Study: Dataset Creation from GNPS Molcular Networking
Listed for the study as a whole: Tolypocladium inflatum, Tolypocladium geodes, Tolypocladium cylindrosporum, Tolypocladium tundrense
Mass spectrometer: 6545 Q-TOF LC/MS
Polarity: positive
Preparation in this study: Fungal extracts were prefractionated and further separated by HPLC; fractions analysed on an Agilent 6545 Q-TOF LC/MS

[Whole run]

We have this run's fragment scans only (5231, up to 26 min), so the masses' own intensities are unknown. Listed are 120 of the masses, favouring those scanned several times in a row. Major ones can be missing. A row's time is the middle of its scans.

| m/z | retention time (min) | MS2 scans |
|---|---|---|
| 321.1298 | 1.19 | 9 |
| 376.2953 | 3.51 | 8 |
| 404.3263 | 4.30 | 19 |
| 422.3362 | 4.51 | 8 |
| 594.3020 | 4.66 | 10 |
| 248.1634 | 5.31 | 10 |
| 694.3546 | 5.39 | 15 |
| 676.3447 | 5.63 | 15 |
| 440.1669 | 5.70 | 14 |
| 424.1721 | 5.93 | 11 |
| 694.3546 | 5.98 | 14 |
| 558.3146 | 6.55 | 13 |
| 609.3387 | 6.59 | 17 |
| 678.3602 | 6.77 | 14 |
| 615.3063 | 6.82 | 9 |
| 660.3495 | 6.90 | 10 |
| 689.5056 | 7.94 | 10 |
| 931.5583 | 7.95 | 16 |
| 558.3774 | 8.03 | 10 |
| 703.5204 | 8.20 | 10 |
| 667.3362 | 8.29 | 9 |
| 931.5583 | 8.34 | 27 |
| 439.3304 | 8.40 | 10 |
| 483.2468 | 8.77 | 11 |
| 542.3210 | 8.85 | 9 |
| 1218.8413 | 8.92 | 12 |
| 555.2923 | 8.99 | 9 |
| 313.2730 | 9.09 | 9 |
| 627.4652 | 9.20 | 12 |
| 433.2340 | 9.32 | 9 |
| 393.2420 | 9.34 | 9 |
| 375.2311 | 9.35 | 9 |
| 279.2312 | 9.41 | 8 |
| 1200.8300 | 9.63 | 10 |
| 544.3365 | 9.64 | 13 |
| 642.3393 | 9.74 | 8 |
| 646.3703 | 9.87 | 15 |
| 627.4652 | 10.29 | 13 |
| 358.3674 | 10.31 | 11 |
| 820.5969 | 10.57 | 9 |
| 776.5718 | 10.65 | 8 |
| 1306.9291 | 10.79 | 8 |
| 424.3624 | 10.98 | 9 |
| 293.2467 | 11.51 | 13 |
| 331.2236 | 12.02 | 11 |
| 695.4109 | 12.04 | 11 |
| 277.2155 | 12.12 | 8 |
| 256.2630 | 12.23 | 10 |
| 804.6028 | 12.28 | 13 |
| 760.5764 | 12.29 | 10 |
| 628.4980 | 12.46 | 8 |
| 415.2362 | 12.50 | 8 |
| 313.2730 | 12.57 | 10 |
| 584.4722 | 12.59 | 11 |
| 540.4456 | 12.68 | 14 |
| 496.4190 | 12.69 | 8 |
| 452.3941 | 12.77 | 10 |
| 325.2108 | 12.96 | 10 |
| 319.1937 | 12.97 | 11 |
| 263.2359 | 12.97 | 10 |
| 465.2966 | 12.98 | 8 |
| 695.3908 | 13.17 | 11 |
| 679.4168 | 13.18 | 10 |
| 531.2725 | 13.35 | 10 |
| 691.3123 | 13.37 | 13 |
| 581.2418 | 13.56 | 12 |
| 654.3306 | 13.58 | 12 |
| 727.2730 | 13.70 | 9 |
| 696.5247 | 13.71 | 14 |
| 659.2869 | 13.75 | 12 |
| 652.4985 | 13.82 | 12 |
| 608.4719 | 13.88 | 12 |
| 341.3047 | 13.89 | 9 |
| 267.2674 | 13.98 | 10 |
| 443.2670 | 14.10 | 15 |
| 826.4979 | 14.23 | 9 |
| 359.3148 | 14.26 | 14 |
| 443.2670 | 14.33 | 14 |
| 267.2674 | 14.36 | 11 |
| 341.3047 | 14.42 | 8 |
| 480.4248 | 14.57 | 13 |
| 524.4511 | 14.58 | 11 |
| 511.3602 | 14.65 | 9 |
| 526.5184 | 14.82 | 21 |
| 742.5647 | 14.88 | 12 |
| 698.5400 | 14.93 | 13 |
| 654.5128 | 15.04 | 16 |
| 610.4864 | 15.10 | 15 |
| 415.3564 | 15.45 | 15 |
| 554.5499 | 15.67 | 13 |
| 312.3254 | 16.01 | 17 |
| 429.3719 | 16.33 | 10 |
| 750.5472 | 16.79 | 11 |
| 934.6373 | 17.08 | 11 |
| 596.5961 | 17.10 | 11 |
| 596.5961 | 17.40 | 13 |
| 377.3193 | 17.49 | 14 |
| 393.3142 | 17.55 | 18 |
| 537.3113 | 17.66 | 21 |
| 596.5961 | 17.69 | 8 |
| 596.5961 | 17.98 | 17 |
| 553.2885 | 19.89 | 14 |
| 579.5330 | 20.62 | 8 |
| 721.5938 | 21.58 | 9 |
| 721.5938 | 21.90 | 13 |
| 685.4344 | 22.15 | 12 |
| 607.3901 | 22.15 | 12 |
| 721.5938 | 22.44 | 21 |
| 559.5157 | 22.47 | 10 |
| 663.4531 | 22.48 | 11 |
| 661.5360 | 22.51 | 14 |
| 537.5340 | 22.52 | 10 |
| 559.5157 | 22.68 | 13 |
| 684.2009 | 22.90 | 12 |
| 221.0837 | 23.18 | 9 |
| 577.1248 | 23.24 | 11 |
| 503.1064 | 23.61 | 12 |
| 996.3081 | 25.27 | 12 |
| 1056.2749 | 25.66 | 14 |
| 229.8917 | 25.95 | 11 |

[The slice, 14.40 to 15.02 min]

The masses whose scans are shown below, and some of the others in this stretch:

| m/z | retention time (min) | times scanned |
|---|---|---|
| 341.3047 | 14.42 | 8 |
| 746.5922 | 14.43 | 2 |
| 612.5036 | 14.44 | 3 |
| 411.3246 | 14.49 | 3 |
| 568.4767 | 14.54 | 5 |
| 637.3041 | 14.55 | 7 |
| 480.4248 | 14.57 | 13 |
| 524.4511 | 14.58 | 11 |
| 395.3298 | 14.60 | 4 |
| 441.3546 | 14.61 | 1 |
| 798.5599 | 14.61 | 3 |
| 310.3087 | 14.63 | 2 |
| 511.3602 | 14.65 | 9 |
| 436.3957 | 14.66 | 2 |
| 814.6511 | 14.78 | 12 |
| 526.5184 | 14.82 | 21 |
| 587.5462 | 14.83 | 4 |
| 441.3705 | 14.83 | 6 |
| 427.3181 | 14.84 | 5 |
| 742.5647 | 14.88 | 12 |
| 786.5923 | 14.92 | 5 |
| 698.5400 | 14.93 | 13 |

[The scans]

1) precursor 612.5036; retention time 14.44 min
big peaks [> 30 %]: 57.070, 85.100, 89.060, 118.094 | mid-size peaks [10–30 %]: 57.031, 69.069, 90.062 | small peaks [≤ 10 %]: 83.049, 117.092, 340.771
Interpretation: Ion C32H70NO9+, likely [M+NH4]+ of C32H66O9; structure open. Confidence 0.91. Likely class: Organooxygen compounds.
Chance of each structure for C32H66O9 [M+NH4]+:
- 0.46 CCCCCCCCCCCCCCCCOCCOCCOCCOCCOCCOCCOCCOCCO
- 0.10 CCCCCCCCCCCCOCCOCCOCCOCCOCCOCCOCCOCCOCCCC
- 0.05 CCCCCCCCOCCOCCOCCOCCOCCOCCOCCOCCOCCCCCCCC
- 0.05 CCCCCCCCCCOCCOCCOCCOCCOCCOCCOCCOCCOCCCCCC
- 0.34 other
Peak assignments:
- m/z 57.070 C4H9+
- m/z 69.069 C5H9+
- m/z 83.049 C5H7O+
- m/z 117.092 C6H13O2+

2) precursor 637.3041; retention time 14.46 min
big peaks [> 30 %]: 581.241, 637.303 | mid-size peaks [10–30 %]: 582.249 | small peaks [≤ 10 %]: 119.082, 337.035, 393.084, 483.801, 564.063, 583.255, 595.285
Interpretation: Best ion formula, uncertain: C23H46N6NaO13+. A better scan would help confirm this. Confidence 0.81.
Peak assignments:
- m/z 581.241 C19H38N6NaO13+ loss of C4H8
- m/z 637.303 C23H46N6NaO13+ (precursor)

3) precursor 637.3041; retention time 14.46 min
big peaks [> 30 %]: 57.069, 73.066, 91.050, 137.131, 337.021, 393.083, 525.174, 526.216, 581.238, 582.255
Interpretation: Best ion formula, uncertain: C23H46N6NaO13+. A better scan would help confirm this. Confidence 0.69.
Peak assignments:
- m/z 57.069 C4H9+
- m/z 73.066 C4H9O+
- m/z 91.050 C2H7N2O2+
- m/z 525.174 C15H30N6NaO13+ loss of C8H16
- m/z 581.238 C19H38N6NaO13+ loss of C4H8

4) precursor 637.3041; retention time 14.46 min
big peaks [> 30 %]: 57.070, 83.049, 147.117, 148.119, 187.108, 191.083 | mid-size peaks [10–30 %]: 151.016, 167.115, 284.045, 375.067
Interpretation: [M+Na]+ of C23H46N6O13; a weak lead is Neomycin, NCC1OC(OC2C(CO)OC(OC3C(O)C(N)CC(N)C3OC3OC(CN)C(O)C(O)C3N)C2O)C(N)C(O)C1O or something close to it. Confidence 0.57. Likely class: Organooxygen compounds.
Peak assignments:
- m/z 57.070 C4H9+
- m/z 83.049 C5H7O+
- m/z 147.117 C11H15+
- m/z 167.115 C7H16N2NaO+
- m/z 187.108 C8H15N2O3+

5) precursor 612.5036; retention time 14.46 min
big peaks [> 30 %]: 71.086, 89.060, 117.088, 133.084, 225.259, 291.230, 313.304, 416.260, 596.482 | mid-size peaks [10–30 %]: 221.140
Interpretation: Composition C32H70NO9+; not identified further. Some main peaks are unassigned, so the spectrum may be mixed.

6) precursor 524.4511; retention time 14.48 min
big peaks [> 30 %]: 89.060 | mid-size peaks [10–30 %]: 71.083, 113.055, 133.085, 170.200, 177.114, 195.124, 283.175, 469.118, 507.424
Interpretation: [M+NH4]+ of C28H58O7; a weak lead is CCCCCCCCCCCCCCCCOCCOCCOCCOCCOCCOCCO or something close to it. Confidence 0.65.
Peak assignments:
- m/z 195.124 C11H17NO2+•
- m/z 283.175 C12H27O7+
- m/z 507.424 C28H59O7+ loss of NH3

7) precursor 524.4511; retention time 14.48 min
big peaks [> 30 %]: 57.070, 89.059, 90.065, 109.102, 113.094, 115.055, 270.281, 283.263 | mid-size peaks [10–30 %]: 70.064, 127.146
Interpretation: Best ion formula, uncertain: C28H62NO7+. Confidence 0.53.
Chance of each structure for C28H58O7 [M+NH4]+:
- 0.35 CCCCCCCCCCCCCCCCOCCOCCOCCOCCOCCOCCO
- 0.65 other
Peak assignments:
- m/z 57.070 C4H9+
- m/z 109.102 C8H13+
- m/z 115.055 C9H7+
- m/z 283.263 C18H35O2+

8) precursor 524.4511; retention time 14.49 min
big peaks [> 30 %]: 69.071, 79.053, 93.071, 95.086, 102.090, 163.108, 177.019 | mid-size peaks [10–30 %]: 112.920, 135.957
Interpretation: Best ion formula, uncertain: C28H62NO7+. A better scan would help confirm this. Confidence 0.73.
Peak assignments:
- m/z 69.071 C5H9+
- m/z 79.053 C6H7+
- m/z 93.071 C7H9+
- m/z 95.086 C7H11+

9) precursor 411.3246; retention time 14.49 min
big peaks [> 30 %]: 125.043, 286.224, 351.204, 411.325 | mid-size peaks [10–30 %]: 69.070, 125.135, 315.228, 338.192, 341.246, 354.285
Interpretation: Composition C28H43O2+; not identified further. A better scan would help confirm this. Some main peaks are unassigned, so the spectrum may be mixed.

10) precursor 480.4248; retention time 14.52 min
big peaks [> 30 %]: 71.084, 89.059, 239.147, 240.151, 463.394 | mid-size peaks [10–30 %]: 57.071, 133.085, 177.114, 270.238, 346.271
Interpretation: Ion C26H58NO6+, likely [M+NH4]+ of C26H54O6; structure open. Confidence 0.93. Likely class: Organooxygen compounds.
Chance of each structure for C26H54O6 [M+NH4]+:
- 0.48 2-[2-[2-[2-(2-hexadecoxyethoxy)ethoxy]ethoxy]ethoxy]ethanol, CCCCCCCCCCCCCCCCOCCOCCOCCOCCOCCO
- 0.52 other
Peak assignments:
- m/z 57.071 C4H9+
- m/z 71.084 C5H11+

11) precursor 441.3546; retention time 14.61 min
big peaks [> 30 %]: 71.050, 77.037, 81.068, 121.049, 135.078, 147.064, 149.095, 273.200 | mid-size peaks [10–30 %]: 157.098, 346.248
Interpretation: Best ion formula, uncertain: C24H50NaO5+. Another ion of the same compound would help confirm this. Confidence 0.64.
Peak assignments:
- m/z 121.049 C4H9O4+
- m/z 147.064 C6H11O4+
- m/z 149.095 C10H13O+

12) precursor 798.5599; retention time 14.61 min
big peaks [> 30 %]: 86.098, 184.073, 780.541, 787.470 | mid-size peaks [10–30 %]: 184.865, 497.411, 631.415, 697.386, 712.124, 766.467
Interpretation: Composition C44H81NO9P+; not identified further. A better scan would help confirm this.

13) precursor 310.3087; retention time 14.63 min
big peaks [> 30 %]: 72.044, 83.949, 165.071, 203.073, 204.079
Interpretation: Best ion formula, uncertain: C20H40NO+. A better scan would help confirm this.

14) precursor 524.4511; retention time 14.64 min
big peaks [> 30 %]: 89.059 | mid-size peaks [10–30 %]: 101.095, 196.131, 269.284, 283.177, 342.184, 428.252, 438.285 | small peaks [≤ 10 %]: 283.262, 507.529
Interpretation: Best ion formula, uncertain: C28H62NO7+. Confidence 0.53.
Chance of each structure for C28H58O7 [M+NH4]+:
- 0.35 CCCCCCCCCCCCCCCCOCCOCCOCCOCCOCCOCCO
- 0.65 other
Peak assignments:
- m/z 101.095 C6H13O+
- m/z 269.284 C18H37O+
- m/z 283.262 C18H35O2+

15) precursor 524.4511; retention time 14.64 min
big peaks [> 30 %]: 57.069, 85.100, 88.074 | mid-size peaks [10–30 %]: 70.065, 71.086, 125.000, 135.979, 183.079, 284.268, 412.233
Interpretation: Best ion formula, uncertain: C28H62NO7+. A better scan would help confirm this.

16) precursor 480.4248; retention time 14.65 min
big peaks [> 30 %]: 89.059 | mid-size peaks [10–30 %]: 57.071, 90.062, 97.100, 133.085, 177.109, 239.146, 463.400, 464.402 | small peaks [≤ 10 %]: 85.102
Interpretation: Best ion formula, uncertain: C26H58NO6+. A better scan would help confirm this. Confidence 0.72.
Peak assignments:
- m/z 57.071 C4H9+
- m/z 85.102 C6H13+
- m/z 463.400 C26H55O6+ loss of NH3

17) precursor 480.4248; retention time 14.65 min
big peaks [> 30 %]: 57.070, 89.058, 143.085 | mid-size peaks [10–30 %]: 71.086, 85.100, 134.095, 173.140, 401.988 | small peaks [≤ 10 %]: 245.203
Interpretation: Best ion formula, uncertain: C26H58NO6+.

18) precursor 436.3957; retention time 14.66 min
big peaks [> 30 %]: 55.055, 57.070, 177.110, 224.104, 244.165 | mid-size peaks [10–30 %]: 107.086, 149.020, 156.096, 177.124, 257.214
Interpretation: By mass alone: 107.086 C8H11+, 57.070 C4H9+, 55.055 C4H7+. Formula: undetermined. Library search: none.

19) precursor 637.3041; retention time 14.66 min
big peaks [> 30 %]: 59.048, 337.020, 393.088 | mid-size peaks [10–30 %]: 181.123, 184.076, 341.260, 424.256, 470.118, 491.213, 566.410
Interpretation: Best ion formula, uncertain: C23H46N6NaO13+. Confidence 0.84. Likely class: Organooxygen compounds. A better scan would help confirm this.
Peak assignments:
- m/z 181.123 C11H17O2+
- m/z 184.076 C12H10NO+

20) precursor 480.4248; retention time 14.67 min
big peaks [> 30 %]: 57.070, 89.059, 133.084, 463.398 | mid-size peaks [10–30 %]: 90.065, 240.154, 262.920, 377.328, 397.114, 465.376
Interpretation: [M+NH4]+ of C26H54O6; a weak lead is 2-[2-[2-[2-(2-hexadecoxyethoxy)ethoxy]ethoxy]ethoxy]ethanol, CCCCCCCCCCCCCCCCOCCOCCOCCOCCOCCO or something close to it.

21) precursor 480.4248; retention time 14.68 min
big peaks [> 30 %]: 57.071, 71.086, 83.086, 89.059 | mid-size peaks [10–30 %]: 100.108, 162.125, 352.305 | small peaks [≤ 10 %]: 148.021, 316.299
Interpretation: Best ion formula, uncertain: C26H58NO6+. Confidence 0.63.
Chance of each structure for C26H54O6 [M+NH4]+:
- 0.26 2-[2-[2-[2-(2-hexadecoxyethoxy)ethoxy]ethoxy]ethoxy]ethanol, CCCCCCCCCCCCCCCCOCCOCCOCCOCCOCCO
- 0.74 other
Peak assignments:
- m/z 71.086 C5H11+
- m/z 83.086 C6H11+

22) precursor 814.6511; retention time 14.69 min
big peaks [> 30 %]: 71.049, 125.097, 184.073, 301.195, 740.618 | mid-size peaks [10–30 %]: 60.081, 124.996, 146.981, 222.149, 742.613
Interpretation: By mass alone: 125.097 C8H13O+, 60.081 C3H10N+. Formula: undetermined. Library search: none.

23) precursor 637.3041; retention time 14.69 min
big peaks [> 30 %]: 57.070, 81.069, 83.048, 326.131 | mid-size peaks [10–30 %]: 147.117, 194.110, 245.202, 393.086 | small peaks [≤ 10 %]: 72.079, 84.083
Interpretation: [M+Na]+ of C23H46N6O13; a weak lead is Neomycin, NCC1OC(OC2C(CO)OC(OC3C(O)C(N)CC(N)C3OC3OC(CN)C(O)C(O)C3N)C2O)C(N)C(O)C1O or something close to it. A better scan would help confirm this. Confidence 0.69.
Peak assignments:
- m/z 57.070 C4H9+
- m/z 81.069 C6H9+
- m/z 147.117 C11H15+
- m/z 194.110 C15H14+•
- m/z 245.202 C16H25N2+

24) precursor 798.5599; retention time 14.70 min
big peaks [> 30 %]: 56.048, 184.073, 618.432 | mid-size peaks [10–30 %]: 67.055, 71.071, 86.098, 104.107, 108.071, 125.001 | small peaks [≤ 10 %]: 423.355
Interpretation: Best ion formula, uncertain: C44H81NO9P+.

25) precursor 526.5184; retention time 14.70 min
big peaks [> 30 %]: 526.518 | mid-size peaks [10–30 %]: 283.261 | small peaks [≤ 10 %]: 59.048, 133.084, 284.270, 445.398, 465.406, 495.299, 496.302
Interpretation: Best ion formula, uncertain: C33H68NO3+.

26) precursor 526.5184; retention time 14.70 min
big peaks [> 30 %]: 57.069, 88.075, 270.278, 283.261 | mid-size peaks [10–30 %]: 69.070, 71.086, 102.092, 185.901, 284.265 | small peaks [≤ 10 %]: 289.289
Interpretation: Composition C33H68NO3+; not identified further. Confidence 0.98.
Peak assignments:
- m/z 57.069 C4H9+
- m/z 69.070 C5H9+
- m/z 71.086 C5H11+
- m/z 270.278 C17H36NO+
- m/z 283.261 C18H35O2+
- m/z 289.289 C21H37+

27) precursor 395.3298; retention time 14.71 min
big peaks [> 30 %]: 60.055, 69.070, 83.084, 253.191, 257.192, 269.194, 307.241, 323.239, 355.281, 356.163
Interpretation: Best ion formula, uncertain: C28H43O+. A better scan would help confirm this. Some main peaks are unassigned, so the spectrum may be mixed.

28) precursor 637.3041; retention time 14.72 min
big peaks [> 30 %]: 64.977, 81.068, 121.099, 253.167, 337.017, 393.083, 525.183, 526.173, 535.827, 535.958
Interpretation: [M+Na]+ of C23H46N6O13; probably Neomycin, NCC1OC(OC2C(CO)OC(OC3C(O)C(N)CC(N)C3OC3OC(CN)C(O)C(O)C3N)C2O)C(N)C(O)C1O or a near isomer. Confidence 0.75. Likely class: Organooxygen compounds. A better scan would help confirm this.

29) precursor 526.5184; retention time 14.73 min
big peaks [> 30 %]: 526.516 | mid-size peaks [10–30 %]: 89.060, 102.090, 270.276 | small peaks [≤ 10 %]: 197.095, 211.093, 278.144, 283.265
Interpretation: Best ion formula, uncertain: C33H68NO3+. A better scan would help confirm this.

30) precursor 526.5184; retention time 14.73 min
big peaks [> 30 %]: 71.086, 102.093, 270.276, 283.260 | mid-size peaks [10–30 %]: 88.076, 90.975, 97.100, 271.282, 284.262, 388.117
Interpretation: Best ion formula, uncertain: C33H68NO3+. A better scan would help confirm this.

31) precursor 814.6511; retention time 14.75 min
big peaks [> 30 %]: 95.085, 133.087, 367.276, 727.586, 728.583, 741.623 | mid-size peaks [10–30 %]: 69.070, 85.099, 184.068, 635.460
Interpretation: By mass alone: 95.085 C7H11+, 69.070 C5H9+. Formula: undetermined. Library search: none.

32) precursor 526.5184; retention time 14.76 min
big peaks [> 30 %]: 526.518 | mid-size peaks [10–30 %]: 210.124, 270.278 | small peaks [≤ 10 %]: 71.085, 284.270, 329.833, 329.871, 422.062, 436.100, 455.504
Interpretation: Best ion formula, uncertain: C33H68NO3+.

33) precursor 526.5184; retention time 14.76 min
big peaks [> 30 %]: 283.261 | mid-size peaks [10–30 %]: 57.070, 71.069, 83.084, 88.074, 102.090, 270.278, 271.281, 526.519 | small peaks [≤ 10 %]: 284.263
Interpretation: Best ion formula, uncertain: C33H68NO3+. A better scan would help confirm this. Confidence 0.81.
Peak assignments:
- m/z 57.070 C4H9+
- m/z 270.278 C17H36NO+
- m/z 283.261 C18H35O2+
- m/z 526.519 C33H68NO3+ (precursor)

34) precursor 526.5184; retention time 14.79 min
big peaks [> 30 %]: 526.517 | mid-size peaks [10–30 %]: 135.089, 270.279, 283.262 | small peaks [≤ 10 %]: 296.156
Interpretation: Composition C33H68NO3+; not identified further. Confidence 0.92.
Chance of each structure for C33H67NO3 [M+H]+:
- 0.15 N-(2-hydroxyethyl)-N-(2-hydroxypentadecyl)hexadecanamide, CCCCCCCCCCCCCCCC(=O)N(CCO)CC(O)CCCCCCCCCCCCC
- 0.05 N-(2,3-dihydroxypropyl)-N-tetradecylhexadecanamide, CCCCCCCCCCCCCCCC(=O)N(CCCCCCCCCCCCCC)CC(O)CO
- 0.80 other
Peak assignments:
- m/z 270.279 C17H36NO+
- m/z 283.262 C18H35O2+
- m/z 526.517 C33H68NO3+ (precursor)

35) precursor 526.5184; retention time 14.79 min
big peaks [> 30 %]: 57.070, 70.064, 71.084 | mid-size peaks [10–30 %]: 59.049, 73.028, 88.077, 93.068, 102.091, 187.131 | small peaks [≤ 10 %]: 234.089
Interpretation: Composition C33H68NO3+; not identified further. Confidence 0.96.
Peak assignments:
- m/z 57.070 C4H9+
- m/z 59.049 C3H7O+
- m/z 73.028 C3H5O2+
- m/z 187.131 C10H19O3+

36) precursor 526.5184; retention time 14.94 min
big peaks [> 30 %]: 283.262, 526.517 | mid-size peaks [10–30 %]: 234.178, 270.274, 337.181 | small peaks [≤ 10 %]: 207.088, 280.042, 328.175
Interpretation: Best ion formula, uncertain: C33H68NO3+.

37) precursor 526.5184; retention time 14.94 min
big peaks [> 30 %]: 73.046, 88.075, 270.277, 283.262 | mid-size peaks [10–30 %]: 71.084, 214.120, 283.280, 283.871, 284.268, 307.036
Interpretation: Best ion formula, uncertain: C33H68NO3+. Confidence 0.81.
Peak assignments:
- m/z 88.075 C4H10NO+
- m/z 270.277 C17H36NO+
- m/z 283.262 C18H35O2+

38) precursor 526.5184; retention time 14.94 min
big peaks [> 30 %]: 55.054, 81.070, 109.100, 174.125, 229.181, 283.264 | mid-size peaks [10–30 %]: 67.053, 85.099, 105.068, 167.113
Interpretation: Best ion formula, uncertain: C33H68NO3+. Confidence 0.83.
Chance of each structure for C33H64O3 [M+NH4]+:
- 0.14 4-Hydroxy-16,18-tritriacontanedione, CCCCCCCCCCCCCCCC(=O)CC(=O)CCCCCCCCCCCC(O)CCC
- 0.06 Methyl 13-oxodotriacontanoate, CCCCCCCCCCCCCCCCCCCC(=O)CCCCCCCCCCCC(=O)OC
- 0.05 5-hydroxytritriacontane-12,14-dione, CCCCCCCCCCCCCCCCCCCC(=O)CC(=O)CCCCCCC(O)CCCC
- 0.04 15-hydroxypentadecyl (Z)-octadec-9-enoate, CCCCCCCCC=CCCCCCCCC(=O)OCCCCCCCCCCCCCCCO
- 0.71 other
Peak assignments:
- m/z 55.054 C4H7+
- m/z 81.070 C6H9+
- m/z 109.100 C8H13+
- m/z 283.264 C18H35O2+

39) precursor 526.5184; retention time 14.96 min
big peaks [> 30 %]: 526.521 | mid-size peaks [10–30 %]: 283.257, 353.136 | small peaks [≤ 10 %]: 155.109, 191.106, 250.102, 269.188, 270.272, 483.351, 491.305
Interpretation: Best ion formula, uncertain: C33H68NO3+. A better scan would help confirm this.

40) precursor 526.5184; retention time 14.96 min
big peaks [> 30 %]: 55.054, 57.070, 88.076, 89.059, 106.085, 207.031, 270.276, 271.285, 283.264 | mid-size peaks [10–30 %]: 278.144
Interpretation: Best ion formula, uncertain: C33H68NO3+. A better scan would help confirm this. Confidence 0.82.
Peak assignments:
- m/z 55.054 C4H7+
- m/z 57.070 C4H9+
- m/z 283.264 C18H35O2+

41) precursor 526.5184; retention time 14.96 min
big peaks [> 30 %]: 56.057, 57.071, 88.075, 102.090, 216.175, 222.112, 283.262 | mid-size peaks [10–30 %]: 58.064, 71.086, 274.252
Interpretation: Best ion formula, uncertain: C33H68NO3+.

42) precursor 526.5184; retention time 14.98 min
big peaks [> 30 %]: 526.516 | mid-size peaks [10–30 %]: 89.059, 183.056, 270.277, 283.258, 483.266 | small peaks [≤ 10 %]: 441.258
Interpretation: Best ion formula, uncertain: C33H68NO3+. A better scan would help confirm this.

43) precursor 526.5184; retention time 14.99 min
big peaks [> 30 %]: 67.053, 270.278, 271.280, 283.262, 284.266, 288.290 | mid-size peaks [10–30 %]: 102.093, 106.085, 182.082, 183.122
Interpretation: Best ion formula, uncertain: C33H68NO3+. A better scan would help confirm this. Confidence 0.82.
Peak assignments:
- m/z 270.278 C17H36NO+
- m/z 283.262 C18H35O2+
- m/z 288.290 C17H38NO2+

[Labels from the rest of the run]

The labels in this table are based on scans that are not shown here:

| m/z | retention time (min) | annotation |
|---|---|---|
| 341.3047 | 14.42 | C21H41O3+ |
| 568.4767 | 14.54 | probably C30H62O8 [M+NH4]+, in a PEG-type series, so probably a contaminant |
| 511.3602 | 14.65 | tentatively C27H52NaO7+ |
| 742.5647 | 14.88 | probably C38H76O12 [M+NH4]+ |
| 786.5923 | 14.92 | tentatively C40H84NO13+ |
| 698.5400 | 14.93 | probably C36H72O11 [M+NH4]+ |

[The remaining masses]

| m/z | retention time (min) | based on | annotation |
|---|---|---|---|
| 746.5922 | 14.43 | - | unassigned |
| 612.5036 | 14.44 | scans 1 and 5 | probably C32H66O9 [M+NH4]+, in a PEG-type series, so probably a contaminant |
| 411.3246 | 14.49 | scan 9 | probably C28H43O2+ (the spectrum may be mixed) |
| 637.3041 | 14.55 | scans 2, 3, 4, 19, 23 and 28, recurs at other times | likely Neomycin or an isomer, C23H46N6O13 [M+Na]+ (perhaps background, or a peak's tail) |
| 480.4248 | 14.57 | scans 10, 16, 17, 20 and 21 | tentatively 2-[2-[2-[2-(2-hexadecoxyethoxy)ethoxy]ethoxy]ethoxy]ethanol or an isomer, C26H54O6 [M+NH4]+, usually a lab contaminant |
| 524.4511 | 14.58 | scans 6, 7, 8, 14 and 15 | tentatively CCCCCCCCCCCCCCCCOCCOCCOCCOCCOCCOCCO or an isomer, C28H58O7 [M+NH4]+, usually a lab contaminant |
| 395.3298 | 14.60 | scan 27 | tentatively C28H43O+ (the spectrum may be mixed) |
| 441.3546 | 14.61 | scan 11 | tentatively C24H50NaO5+ |
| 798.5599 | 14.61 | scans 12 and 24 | probably C44H81NO9P+ |
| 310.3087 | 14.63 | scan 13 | tentatively C20H40NO+ |
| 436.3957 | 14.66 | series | likely an ethoxylated polymer, in a series with steps of C2H4O |
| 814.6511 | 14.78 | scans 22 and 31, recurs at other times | unassigned (perhaps background, or a peak's tail) |
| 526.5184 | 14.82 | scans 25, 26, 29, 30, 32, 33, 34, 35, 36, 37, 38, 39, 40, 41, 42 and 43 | tentatively C33H68NO3+ |
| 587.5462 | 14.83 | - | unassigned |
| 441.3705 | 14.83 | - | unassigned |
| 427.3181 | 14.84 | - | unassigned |